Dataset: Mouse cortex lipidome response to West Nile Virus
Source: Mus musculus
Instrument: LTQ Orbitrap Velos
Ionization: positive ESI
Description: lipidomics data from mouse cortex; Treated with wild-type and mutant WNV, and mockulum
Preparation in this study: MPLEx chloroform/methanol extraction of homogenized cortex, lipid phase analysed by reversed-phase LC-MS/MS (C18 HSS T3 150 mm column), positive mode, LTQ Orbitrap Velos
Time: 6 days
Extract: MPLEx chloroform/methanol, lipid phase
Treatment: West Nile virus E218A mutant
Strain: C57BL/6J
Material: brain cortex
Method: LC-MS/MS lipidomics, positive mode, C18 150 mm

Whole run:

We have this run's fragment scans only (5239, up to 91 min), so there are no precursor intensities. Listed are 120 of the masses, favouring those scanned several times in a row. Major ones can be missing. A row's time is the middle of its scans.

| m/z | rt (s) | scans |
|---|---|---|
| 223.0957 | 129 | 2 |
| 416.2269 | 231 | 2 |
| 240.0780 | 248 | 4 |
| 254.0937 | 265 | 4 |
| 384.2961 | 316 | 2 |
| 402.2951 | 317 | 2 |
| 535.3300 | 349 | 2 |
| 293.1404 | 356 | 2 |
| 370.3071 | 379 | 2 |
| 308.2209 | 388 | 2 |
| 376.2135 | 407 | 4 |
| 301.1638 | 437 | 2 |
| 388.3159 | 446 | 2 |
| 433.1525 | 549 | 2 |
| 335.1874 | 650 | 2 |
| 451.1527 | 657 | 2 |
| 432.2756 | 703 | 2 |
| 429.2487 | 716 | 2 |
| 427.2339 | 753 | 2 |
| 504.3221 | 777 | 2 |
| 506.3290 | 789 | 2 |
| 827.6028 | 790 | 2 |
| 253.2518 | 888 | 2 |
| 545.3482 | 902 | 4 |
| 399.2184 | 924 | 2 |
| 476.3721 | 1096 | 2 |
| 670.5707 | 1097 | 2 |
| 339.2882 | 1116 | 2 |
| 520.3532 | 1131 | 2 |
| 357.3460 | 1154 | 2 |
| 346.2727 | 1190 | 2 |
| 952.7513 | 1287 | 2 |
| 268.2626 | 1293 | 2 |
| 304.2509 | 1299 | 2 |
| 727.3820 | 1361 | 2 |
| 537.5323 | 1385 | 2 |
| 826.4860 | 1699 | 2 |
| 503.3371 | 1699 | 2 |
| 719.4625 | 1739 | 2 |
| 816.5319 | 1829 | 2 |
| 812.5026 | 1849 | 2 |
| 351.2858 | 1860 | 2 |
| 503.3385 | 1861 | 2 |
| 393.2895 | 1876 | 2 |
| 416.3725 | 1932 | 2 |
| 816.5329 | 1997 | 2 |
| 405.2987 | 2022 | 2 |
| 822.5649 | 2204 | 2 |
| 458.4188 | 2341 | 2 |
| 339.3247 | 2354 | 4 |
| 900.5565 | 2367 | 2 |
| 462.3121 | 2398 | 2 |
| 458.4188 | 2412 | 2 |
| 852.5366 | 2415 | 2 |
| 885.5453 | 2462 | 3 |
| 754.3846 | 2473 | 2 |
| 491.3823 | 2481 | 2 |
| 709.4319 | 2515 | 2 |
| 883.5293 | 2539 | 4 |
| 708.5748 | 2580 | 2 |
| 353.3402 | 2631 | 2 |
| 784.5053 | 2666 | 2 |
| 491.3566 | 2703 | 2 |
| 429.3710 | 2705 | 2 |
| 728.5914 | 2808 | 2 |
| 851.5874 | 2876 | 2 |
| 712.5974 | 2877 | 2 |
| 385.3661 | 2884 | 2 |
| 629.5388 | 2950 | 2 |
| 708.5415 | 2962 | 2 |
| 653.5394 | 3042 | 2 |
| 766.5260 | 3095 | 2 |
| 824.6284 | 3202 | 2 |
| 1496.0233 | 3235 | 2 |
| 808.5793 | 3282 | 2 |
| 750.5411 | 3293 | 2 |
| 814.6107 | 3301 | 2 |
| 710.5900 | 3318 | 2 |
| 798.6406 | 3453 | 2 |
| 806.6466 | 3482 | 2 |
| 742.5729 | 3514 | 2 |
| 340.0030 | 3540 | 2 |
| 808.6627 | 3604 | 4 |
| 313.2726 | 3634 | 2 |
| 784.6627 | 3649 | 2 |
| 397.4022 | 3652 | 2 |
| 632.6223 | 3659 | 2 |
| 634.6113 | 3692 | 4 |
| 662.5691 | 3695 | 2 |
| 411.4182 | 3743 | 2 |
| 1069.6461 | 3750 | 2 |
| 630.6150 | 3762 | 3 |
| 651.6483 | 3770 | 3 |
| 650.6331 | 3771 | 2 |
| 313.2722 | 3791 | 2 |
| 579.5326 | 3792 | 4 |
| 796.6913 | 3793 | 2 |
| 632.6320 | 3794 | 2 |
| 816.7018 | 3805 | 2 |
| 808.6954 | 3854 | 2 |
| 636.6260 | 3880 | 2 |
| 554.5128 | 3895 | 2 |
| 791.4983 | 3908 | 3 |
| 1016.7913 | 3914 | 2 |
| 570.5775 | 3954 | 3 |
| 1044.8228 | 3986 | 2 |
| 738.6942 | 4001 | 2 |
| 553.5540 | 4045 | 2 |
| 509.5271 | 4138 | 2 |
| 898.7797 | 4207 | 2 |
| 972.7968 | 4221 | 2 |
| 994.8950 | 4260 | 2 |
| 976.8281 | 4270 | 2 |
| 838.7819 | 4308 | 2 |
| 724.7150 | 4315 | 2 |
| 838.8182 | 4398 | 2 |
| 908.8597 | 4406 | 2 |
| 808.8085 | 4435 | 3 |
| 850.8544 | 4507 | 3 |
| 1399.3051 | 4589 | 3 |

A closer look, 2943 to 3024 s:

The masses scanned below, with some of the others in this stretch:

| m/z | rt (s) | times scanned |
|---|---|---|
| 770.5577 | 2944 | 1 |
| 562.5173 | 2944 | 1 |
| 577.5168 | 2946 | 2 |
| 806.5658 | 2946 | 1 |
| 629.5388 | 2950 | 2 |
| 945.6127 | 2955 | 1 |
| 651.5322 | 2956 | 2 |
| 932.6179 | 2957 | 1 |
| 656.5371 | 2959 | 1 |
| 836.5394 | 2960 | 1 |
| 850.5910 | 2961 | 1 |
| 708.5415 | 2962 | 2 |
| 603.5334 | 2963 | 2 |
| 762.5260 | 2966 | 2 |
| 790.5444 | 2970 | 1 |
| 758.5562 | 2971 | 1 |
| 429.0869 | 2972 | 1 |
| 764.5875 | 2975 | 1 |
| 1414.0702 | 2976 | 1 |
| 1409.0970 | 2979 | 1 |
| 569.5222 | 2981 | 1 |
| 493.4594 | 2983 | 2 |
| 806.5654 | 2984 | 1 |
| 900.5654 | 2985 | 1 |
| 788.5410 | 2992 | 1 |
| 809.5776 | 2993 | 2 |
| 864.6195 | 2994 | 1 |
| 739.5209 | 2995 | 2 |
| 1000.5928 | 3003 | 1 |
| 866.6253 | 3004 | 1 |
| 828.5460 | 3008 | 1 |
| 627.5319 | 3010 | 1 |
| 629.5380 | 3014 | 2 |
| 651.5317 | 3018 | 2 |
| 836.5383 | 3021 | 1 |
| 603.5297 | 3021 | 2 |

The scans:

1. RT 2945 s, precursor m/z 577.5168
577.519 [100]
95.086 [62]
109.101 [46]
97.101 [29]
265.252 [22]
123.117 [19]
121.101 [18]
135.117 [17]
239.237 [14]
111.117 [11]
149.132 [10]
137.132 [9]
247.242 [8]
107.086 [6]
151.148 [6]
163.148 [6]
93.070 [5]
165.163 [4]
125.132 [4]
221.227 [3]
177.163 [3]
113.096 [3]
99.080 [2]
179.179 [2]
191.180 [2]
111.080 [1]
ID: Composition C37H69O4+; not identified further. Estimated probability 1.00. Class: Glycerolipids.
Annotated peaks:
- m/z 577.519 precursor
- m/z 265.252 C18H33O+
- m/z 247.242 C18H31+
- m/z 239.237 C16H31O+
- m/z 221.227 C16H29+
- m/z 177.163 C13H21+
- m/z 165.163 C12H21+
- m/z 163.148 C12H19+
- m/z 151.148 C11H19+
- m/z 149.132 C11H17+
- m/z 137.132 C10H17+
- m/z 135.117 C10H15+
- m/z 125.132 C9H17+
- m/z 123.117 C9H15+
- m/z 121.101 C9H13+
- m/z 113.096 C7H13O+
- m/z 111.117 C8H15+
- m/z 109.101 C8H13+
- m/z 107.086 C8H11+
- m/z 97.101 C7H13+
- m/z 95.086 C7H11+
- m/z 93.070 C7H9+

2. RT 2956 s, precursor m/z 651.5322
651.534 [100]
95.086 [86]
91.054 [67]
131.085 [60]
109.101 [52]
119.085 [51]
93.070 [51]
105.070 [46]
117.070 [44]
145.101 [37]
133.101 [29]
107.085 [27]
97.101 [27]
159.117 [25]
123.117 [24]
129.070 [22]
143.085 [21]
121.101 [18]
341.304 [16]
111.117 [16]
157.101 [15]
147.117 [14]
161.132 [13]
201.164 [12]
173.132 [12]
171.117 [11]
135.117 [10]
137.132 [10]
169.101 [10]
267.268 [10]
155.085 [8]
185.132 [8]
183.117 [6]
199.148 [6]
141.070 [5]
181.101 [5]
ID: Composition C43H71O4+; not identified further. Estimated probability 0.97. Class: Glycerolipids.
Annotated peaks:
- m/z 651.534 precursor
- m/z 341.304 C21H41O3+
- m/z 267.268 C18H35O+
- m/z 201.164 C15H21+
- m/z 199.148 C15H19+
- m/z 185.132 C14H17+
- m/z 183.117 C14H15+
- m/z 181.101 C14H13+
- m/z 173.132 C13H17+
- m/z 171.117 C13H15+
- m/z 169.101 C13H13+
- m/z 161.132 C12H17+
- m/z 159.117 C12H15+
- m/z 157.101 C12H13+
- m/z 155.085 C12H11+
- m/z 147.117 C11H15+
- m/z 145.101 C11H13+
- m/z 143.085 C11H11+
- m/z 141.070 C11H9+
- m/z 137.132 C10H17+
- m/z 135.117 C10H15+
- m/z 133.101 C10H13+
- m/z 131.085 C10H11+
- m/z 129.070 C10H9+
- m/z 123.117 C9H15+
- m/z 121.101 C9H13+
- m/z 119.085 C9H11+
- m/z 117.070 C9H9+
- m/z 111.117 C8H15+
- m/z 109.101 C8H13+
- m/z 107.085 C8H11+
- m/z 105.070 C8H9+
- m/z 97.101 C7H13+
- m/z 95.086 C7H11+
- m/z 93.070 C7H9+
- m/z 91.054 C7H7+

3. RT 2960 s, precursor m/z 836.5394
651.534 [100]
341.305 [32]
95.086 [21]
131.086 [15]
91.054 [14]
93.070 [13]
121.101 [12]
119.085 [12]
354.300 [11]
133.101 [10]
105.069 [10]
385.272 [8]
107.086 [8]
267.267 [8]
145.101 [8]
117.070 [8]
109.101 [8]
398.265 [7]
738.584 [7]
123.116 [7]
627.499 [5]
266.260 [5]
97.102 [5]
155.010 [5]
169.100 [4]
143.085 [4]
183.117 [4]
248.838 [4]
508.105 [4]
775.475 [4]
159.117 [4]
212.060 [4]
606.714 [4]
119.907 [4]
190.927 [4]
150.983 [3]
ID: [M+H]+ of PS 40:6, C46H78NO10P (rule-based lipid annotation).
Annotated peaks:
- m/z 627.499 C40H67O5+
- m/z 398.265 C18H41NO6P+
- m/z 354.300 C21H40NO3+
- m/z 341.305 C21H41O3+
- m/z 267.267 C18H35O+
- m/z 183.117 C14H15+
- m/z 169.100 C6H18O3P+
- m/z 155.010 C3H8O5P+
- m/z 145.101 C11H13+
- m/z 143.085 C11H11+
- m/z 133.101 C10H13+
- m/z 131.086 C10H11+
- m/z 123.116 C9H15+
- m/z 121.101 C9H13+
- m/z 119.085 C9H11+
- m/z 117.070 C9H9+
- m/z 109.101 C8H13+
- m/z 107.086 C8H11+
- m/z 105.069 C8H9+
- m/z 97.102 C7H13+
- m/z 95.086 C7H11+
- m/z 93.070 C7H9+
- m/z 91.054 C7H7+

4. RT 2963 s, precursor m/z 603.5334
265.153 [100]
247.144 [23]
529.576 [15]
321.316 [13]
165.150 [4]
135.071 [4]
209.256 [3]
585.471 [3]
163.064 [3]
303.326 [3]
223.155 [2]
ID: Composition C39H71O4+; not identified further. A better scan would help confirm this. Much of the strong signal is not assigned to this ion.

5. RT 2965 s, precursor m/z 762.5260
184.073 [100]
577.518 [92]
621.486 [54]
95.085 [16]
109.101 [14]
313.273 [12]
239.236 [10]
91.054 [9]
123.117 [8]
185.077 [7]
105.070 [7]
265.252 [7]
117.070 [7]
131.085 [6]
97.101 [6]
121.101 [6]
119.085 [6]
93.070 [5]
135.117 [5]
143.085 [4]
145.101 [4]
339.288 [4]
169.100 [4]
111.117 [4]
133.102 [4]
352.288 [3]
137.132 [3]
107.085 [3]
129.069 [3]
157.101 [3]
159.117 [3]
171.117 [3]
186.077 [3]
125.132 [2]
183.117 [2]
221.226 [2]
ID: PS 34:1, C40H76NO10P, [M+H]+; phosphatidylserine by its class-specific fragments. Sum composition; the individual chains are not resolved.
Annotated peaks:
- m/z 621.486 C34H70O7P+
- m/z 577.518 C37H69O4+
- m/z 313.273 C19H37O3+
- m/z 265.252 C18H33O+
- m/z 239.236 C16H31O+
- m/z 145.101 C11H13+
- m/z 143.085 C11H11+
- m/z 135.117 C10H15+
- m/z 131.085 C10H11+
- m/z 123.117 C9H15+
- m/z 121.101 C9H13+
- m/z 119.085 C9H11+
- m/z 117.070 C9H9+
- m/z 109.101 C8H13+
- m/z 105.070 C8H9+
- m/z 97.101 C7H13+
- m/z 95.085 C7H11+
- m/z 93.070 C7H9+
- m/z 91.054 C7H7+

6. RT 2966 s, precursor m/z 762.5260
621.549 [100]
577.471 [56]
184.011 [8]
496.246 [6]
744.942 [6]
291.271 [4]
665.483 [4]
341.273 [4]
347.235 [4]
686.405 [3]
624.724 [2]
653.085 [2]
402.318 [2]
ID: Composition C40H77NO10P+; not identified further. A better scan would help confirm this.

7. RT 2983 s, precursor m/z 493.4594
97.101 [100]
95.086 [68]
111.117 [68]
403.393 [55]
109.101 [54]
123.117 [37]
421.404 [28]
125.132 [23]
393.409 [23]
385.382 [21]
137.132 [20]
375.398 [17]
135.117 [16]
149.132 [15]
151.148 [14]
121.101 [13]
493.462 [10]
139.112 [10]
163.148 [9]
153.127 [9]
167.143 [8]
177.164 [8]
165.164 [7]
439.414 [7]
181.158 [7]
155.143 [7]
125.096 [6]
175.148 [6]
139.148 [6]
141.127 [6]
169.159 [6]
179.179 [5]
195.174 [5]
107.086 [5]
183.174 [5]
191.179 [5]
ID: Candidate ion formulas, none certain: C32H61O3+, score 0.88. Assuming C32H61O3+: peaks explained: 439.414 C28H55O3+, 421.404 C28H53O2+, 403.393 C28H51O+, 393.409 C27H53O+, 375.398 C27H51+, 195.174 C13H23O+, 191.179 C14H23+, 183.174 C12H23O+, 181.158 C12H21O+, 179.179 C13H23+, 177.164 C13H21+, 175.148 C13H19+, 169.159 C11H21O+, 167.143 C11H19O+, 165.164 C12H21+, 163.148 C12H19+, 155.143 C10H19O+, 153.127 C10H17O+, 151.148 C11H19+, 149.132 C11H17+, 141.127 C9H17O+, 139.148 C10H19+, 139.112 C9H15O+, 137.132 C10H17+, 135.117 C10H15+, 125.132 C9H17+, 125.096 C8H13O+, 123.117 C9H15+, 121.101 C9H13+, 111.117 C8H15+, 109.101 C8H13+, 107.086 C8H11+, 97.101 C7H13+, 95.086 C7H11+.

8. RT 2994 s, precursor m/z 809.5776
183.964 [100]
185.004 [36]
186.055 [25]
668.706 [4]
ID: Tentatively the lipid PE 40:6 (C45H78NO8P, [M+NH4]+). A better scan would help confirm this. Estimated probability 0.66.
Annotated peaks:
- m/z 186.055 C11H8NO2+
- m/z 183.964 C2H3NO7P+

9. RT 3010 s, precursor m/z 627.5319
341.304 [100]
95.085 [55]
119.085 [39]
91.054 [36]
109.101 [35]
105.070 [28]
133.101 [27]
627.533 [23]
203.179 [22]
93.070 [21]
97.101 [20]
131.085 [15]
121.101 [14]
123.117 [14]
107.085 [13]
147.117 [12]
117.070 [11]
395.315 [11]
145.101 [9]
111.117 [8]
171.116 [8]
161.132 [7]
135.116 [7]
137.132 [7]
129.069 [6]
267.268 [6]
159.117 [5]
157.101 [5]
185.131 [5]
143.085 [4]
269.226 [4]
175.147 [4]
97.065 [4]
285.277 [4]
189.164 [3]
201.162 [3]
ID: Ion formula probably C41H71O4+.
Annotated peaks:
- m/z 627.533 precursor
- m/z 395.315 C24H43O4+
- m/z 341.304 C21H41O3+
- m/z 267.268 C18H35O+
- m/z 203.179 C15H23+
- m/z 171.116 C13H15+
- m/z 161.132 C12H17+
- m/z 159.117 C12H15+
- m/z 157.101 C12H13+
- m/z 147.117 C11H15+
- m/z 145.101 C11H13+
- m/z 143.085 C11H11+
- m/z 137.132 C10H17+
- m/z 135.116 C10H15+
- m/z 133.101 C10H13+
- m/z 131.085 C10H11+
- m/z 129.069 C10H9+
- m/z 123.117 C9H15+
- m/z 121.101 C9H13+
- m/z 119.085 C9H11+
- m/z 117.070 C9H9+
- m/z 111.117 C8H15+
- m/z 109.101 C8H13+
- m/z 107.085 C8H11+
- m/z 105.070 C8H9+
- m/z 97.101 C7H13+
- m/z 95.085 C7H11+
- m/z 93.070 C7H9+
- m/z 91.054 C7H7+

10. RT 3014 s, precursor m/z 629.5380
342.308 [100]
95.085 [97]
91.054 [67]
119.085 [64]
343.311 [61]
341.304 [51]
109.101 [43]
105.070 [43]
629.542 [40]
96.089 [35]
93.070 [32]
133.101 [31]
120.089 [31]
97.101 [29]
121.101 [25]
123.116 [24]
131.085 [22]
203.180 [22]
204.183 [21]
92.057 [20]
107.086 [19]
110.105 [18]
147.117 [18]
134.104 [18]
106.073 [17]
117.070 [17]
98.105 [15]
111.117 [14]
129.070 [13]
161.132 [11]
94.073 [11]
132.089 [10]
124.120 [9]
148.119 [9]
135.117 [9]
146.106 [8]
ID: Ion formula probably C41H71O4+. What was isolated is the M+2 isotope of that ion. Estimated probability 0.74.

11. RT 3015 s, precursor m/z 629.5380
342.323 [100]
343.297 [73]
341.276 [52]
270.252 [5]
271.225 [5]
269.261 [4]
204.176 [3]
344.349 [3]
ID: Ion formula probably C41H71O4+. What was isolated is the M+2 isotope of that ion.

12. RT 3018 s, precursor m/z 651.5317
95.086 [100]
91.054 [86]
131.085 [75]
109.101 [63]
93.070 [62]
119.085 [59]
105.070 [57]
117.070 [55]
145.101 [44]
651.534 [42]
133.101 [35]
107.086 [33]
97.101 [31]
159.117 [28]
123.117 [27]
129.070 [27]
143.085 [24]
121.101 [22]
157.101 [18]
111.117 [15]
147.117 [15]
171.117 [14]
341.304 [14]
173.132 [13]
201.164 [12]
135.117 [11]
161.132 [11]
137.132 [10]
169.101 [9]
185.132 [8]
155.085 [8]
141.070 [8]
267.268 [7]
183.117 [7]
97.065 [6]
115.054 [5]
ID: Composition C43H71O4+; not identified further. Estimated probability 0.97. Class: Glycerolipids.
Annotated peaks:
- m/z 651.534 precursor
- m/z 341.304 C21H41O3+
- m/z 267.268 C18H35O+
- m/z 201.164 C15H21+
- m/z 185.132 C14H17+
- m/z 183.117 C14H15+
- m/z 173.132 C13H17+
- m/z 171.117 C13H15+
- m/z 169.101 C13H13+
- m/z 161.132 C12H17+
- m/z 159.117 C12H15+
- m/z 157.101 C12H13+
- m/z 155.085 C12H11+
- m/z 147.117 C11H15+
- m/z 145.101 C11H13+
- m/z 143.085 C11H11+
- m/z 141.070 C11H9+
- m/z 137.132 C10H17+
- m/z 135.117 C10H15+
- m/z 133.101 C10H13+
- m/z 131.085 C10H11+
- m/z 129.070 C10H9+
- m/z 123.117 C9H15+
- m/z 121.101 C9H13+
- m/z 119.085 C9H11+
- m/z 117.070 C9H9+
- m/z 115.054 C9H7+
- m/z 111.117 C8H15+
- m/z 109.101 C8H13+
- m/z 107.086 C8H11+
- m/z 105.070 C8H9+
- m/z 97.101 C7H13+
- m/z 97.065 C6H9O+
- m/z 95.086 C7H11+
- m/z 93.070 C7H9+
- m/z 91.054 C7H7+

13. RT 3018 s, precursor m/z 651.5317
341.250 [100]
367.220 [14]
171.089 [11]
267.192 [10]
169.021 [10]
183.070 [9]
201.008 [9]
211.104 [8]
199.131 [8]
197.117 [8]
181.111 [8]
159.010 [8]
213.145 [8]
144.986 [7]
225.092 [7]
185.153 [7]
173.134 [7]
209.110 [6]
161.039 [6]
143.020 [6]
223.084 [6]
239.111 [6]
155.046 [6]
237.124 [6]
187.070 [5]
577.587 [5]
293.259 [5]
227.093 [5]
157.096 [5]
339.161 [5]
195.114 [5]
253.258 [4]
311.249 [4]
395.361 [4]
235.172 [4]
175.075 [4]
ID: Composition C43H71O4+; not identified further. A better scan would help confirm this.

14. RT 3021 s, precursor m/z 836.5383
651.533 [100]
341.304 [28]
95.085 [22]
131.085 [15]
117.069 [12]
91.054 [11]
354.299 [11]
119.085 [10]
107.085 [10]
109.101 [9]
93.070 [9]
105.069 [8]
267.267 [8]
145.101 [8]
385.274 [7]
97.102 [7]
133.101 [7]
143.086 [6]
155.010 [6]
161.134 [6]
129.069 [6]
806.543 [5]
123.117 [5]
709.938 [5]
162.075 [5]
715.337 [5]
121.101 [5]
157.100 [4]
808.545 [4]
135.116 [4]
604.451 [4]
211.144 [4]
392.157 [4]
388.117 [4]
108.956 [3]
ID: PS 40:6, C46H78NO10P, [M+H]+; phosphatidylserine by its class-specific fragments. Sum composition; the individual chains are not resolved.
Annotated peaks:
- m/z 808.545 C45H79NO9P+ (loss of CO)
- m/z 604.451 C36H63NO4P+
- m/z 385.274 C25H37O3+
- m/z 354.299 C21H40NO3+
- m/z 341.304 C21H41O3+
- m/z 267.267 C18H35O+
- m/z 155.010 C3H8O5P+
- m/z 145.101 C11H13+
- m/z 143.086 C11H11+
- m/z 133.101 C10H13+
- m/z 131.085 C10H11+
- m/z 129.069 C10H9+
- m/z 123.117 C9H15+
- m/z 121.101 C9H13+
- m/z 119.085 C9H11+
- m/z 117.069 C9H9+
- m/z 109.101 C8H13+
- m/z 107.085 C8H11+
- m/z 105.069 C8H9+
- m/z 97.102 C7H13+
- m/z 95.085 C7H11+
- m/z 93.070 C7H9+
- m/z 91.054 C7H7+

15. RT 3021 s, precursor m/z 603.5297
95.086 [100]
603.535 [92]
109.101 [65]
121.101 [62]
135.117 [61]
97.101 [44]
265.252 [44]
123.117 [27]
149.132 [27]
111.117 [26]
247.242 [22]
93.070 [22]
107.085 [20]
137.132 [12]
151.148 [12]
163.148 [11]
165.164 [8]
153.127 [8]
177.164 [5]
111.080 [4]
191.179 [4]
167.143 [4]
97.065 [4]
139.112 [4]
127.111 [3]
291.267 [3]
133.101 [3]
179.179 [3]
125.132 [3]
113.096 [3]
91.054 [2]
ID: Likely formula C39H72O5 ([M+H-H2O]+, ion C39H71O4+). Estimated probability 0.96. Class: Glycerolipids.
Annotated peaks:
- m/z 603.535 precursor
- m/z 265.252 C18H33O+
- m/z 247.242 C18H31+
- m/z 177.164 C13H21+
- m/z 165.164 C12H21+
- m/z 163.148 C12H19+
- m/z 153.127 C10H17O+
- m/z 151.148 C11H19+
- m/z 149.132 C11H17+
- m/z 137.132 C10H17+
- m/z 135.117 C10H15+
- m/z 123.117 C9H15+
- m/z 121.101 C9H13+
- m/z 111.117 C8H15+
- m/z 111.080 C7H11O+
- m/z 109.101 C8H13+
- m/z 107.085 C8H11+
- m/z 97.101 C7H13+
- m/z 95.086 C7H11+
- m/z 93.070 C7H9+

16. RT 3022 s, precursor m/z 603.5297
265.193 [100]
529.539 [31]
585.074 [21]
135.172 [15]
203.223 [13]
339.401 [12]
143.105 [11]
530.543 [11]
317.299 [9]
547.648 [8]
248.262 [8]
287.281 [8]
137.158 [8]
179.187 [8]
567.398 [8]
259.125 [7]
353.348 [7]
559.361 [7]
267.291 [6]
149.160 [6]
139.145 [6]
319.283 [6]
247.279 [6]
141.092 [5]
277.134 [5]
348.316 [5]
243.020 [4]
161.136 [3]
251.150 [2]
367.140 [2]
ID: Composition C39H71O4+; not identified further. A better scan would help confirm this.

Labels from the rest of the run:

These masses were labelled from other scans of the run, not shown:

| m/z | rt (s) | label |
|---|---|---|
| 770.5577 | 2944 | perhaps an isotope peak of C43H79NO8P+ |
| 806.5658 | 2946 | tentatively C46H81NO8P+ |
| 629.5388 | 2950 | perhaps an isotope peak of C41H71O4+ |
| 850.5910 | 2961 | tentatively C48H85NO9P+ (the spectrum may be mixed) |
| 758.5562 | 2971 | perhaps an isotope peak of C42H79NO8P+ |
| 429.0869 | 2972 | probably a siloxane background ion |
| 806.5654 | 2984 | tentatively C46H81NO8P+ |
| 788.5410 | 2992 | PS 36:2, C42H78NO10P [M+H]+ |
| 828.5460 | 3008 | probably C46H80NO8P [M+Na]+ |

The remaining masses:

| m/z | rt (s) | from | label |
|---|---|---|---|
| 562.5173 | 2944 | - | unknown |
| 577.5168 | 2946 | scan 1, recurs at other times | C37H69O4+ (perhaps background, or a peak's tail) |
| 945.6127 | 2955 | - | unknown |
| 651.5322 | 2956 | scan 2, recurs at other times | C43H71O4+ (perhaps background, or a peak's tail) |
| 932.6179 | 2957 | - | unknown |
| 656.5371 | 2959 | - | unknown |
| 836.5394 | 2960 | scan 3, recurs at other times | PS 40:6, C46H78NO10P [M+H]+ (perhaps background, or a peak's tail) |
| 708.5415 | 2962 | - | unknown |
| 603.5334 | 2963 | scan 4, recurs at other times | probably C39H71O4+ (the spectrum may be mixed) (perhaps background, or a peak's tail) |
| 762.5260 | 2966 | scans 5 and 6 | PS 34:1, C40H76NO10P [M+H]+ |
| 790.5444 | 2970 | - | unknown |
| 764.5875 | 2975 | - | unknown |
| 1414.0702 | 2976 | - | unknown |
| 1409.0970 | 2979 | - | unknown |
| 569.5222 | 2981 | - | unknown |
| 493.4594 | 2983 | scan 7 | unknown |
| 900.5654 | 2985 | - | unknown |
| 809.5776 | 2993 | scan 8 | tentatively PE 40:6, C45H78NO8P [M+NH4]+ |
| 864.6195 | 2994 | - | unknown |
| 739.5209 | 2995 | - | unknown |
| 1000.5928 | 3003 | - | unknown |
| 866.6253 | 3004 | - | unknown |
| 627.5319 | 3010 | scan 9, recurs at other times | tentatively C41H71O4+ (perhaps background, or a peak's tail) |
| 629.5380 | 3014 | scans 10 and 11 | perhaps an isotope peak of C41H71O4+ |
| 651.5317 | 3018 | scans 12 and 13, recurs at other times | C43H71O4+ (perhaps background, or a peak's tail) |
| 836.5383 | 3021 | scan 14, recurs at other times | PS 40:6, C46H78NO10P [M+H]+ (perhaps background, or a peak's tail) |
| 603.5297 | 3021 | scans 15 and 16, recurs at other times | probably C39H72O5 [M+H-H2O]+ (perhaps background, or a peak's tail) |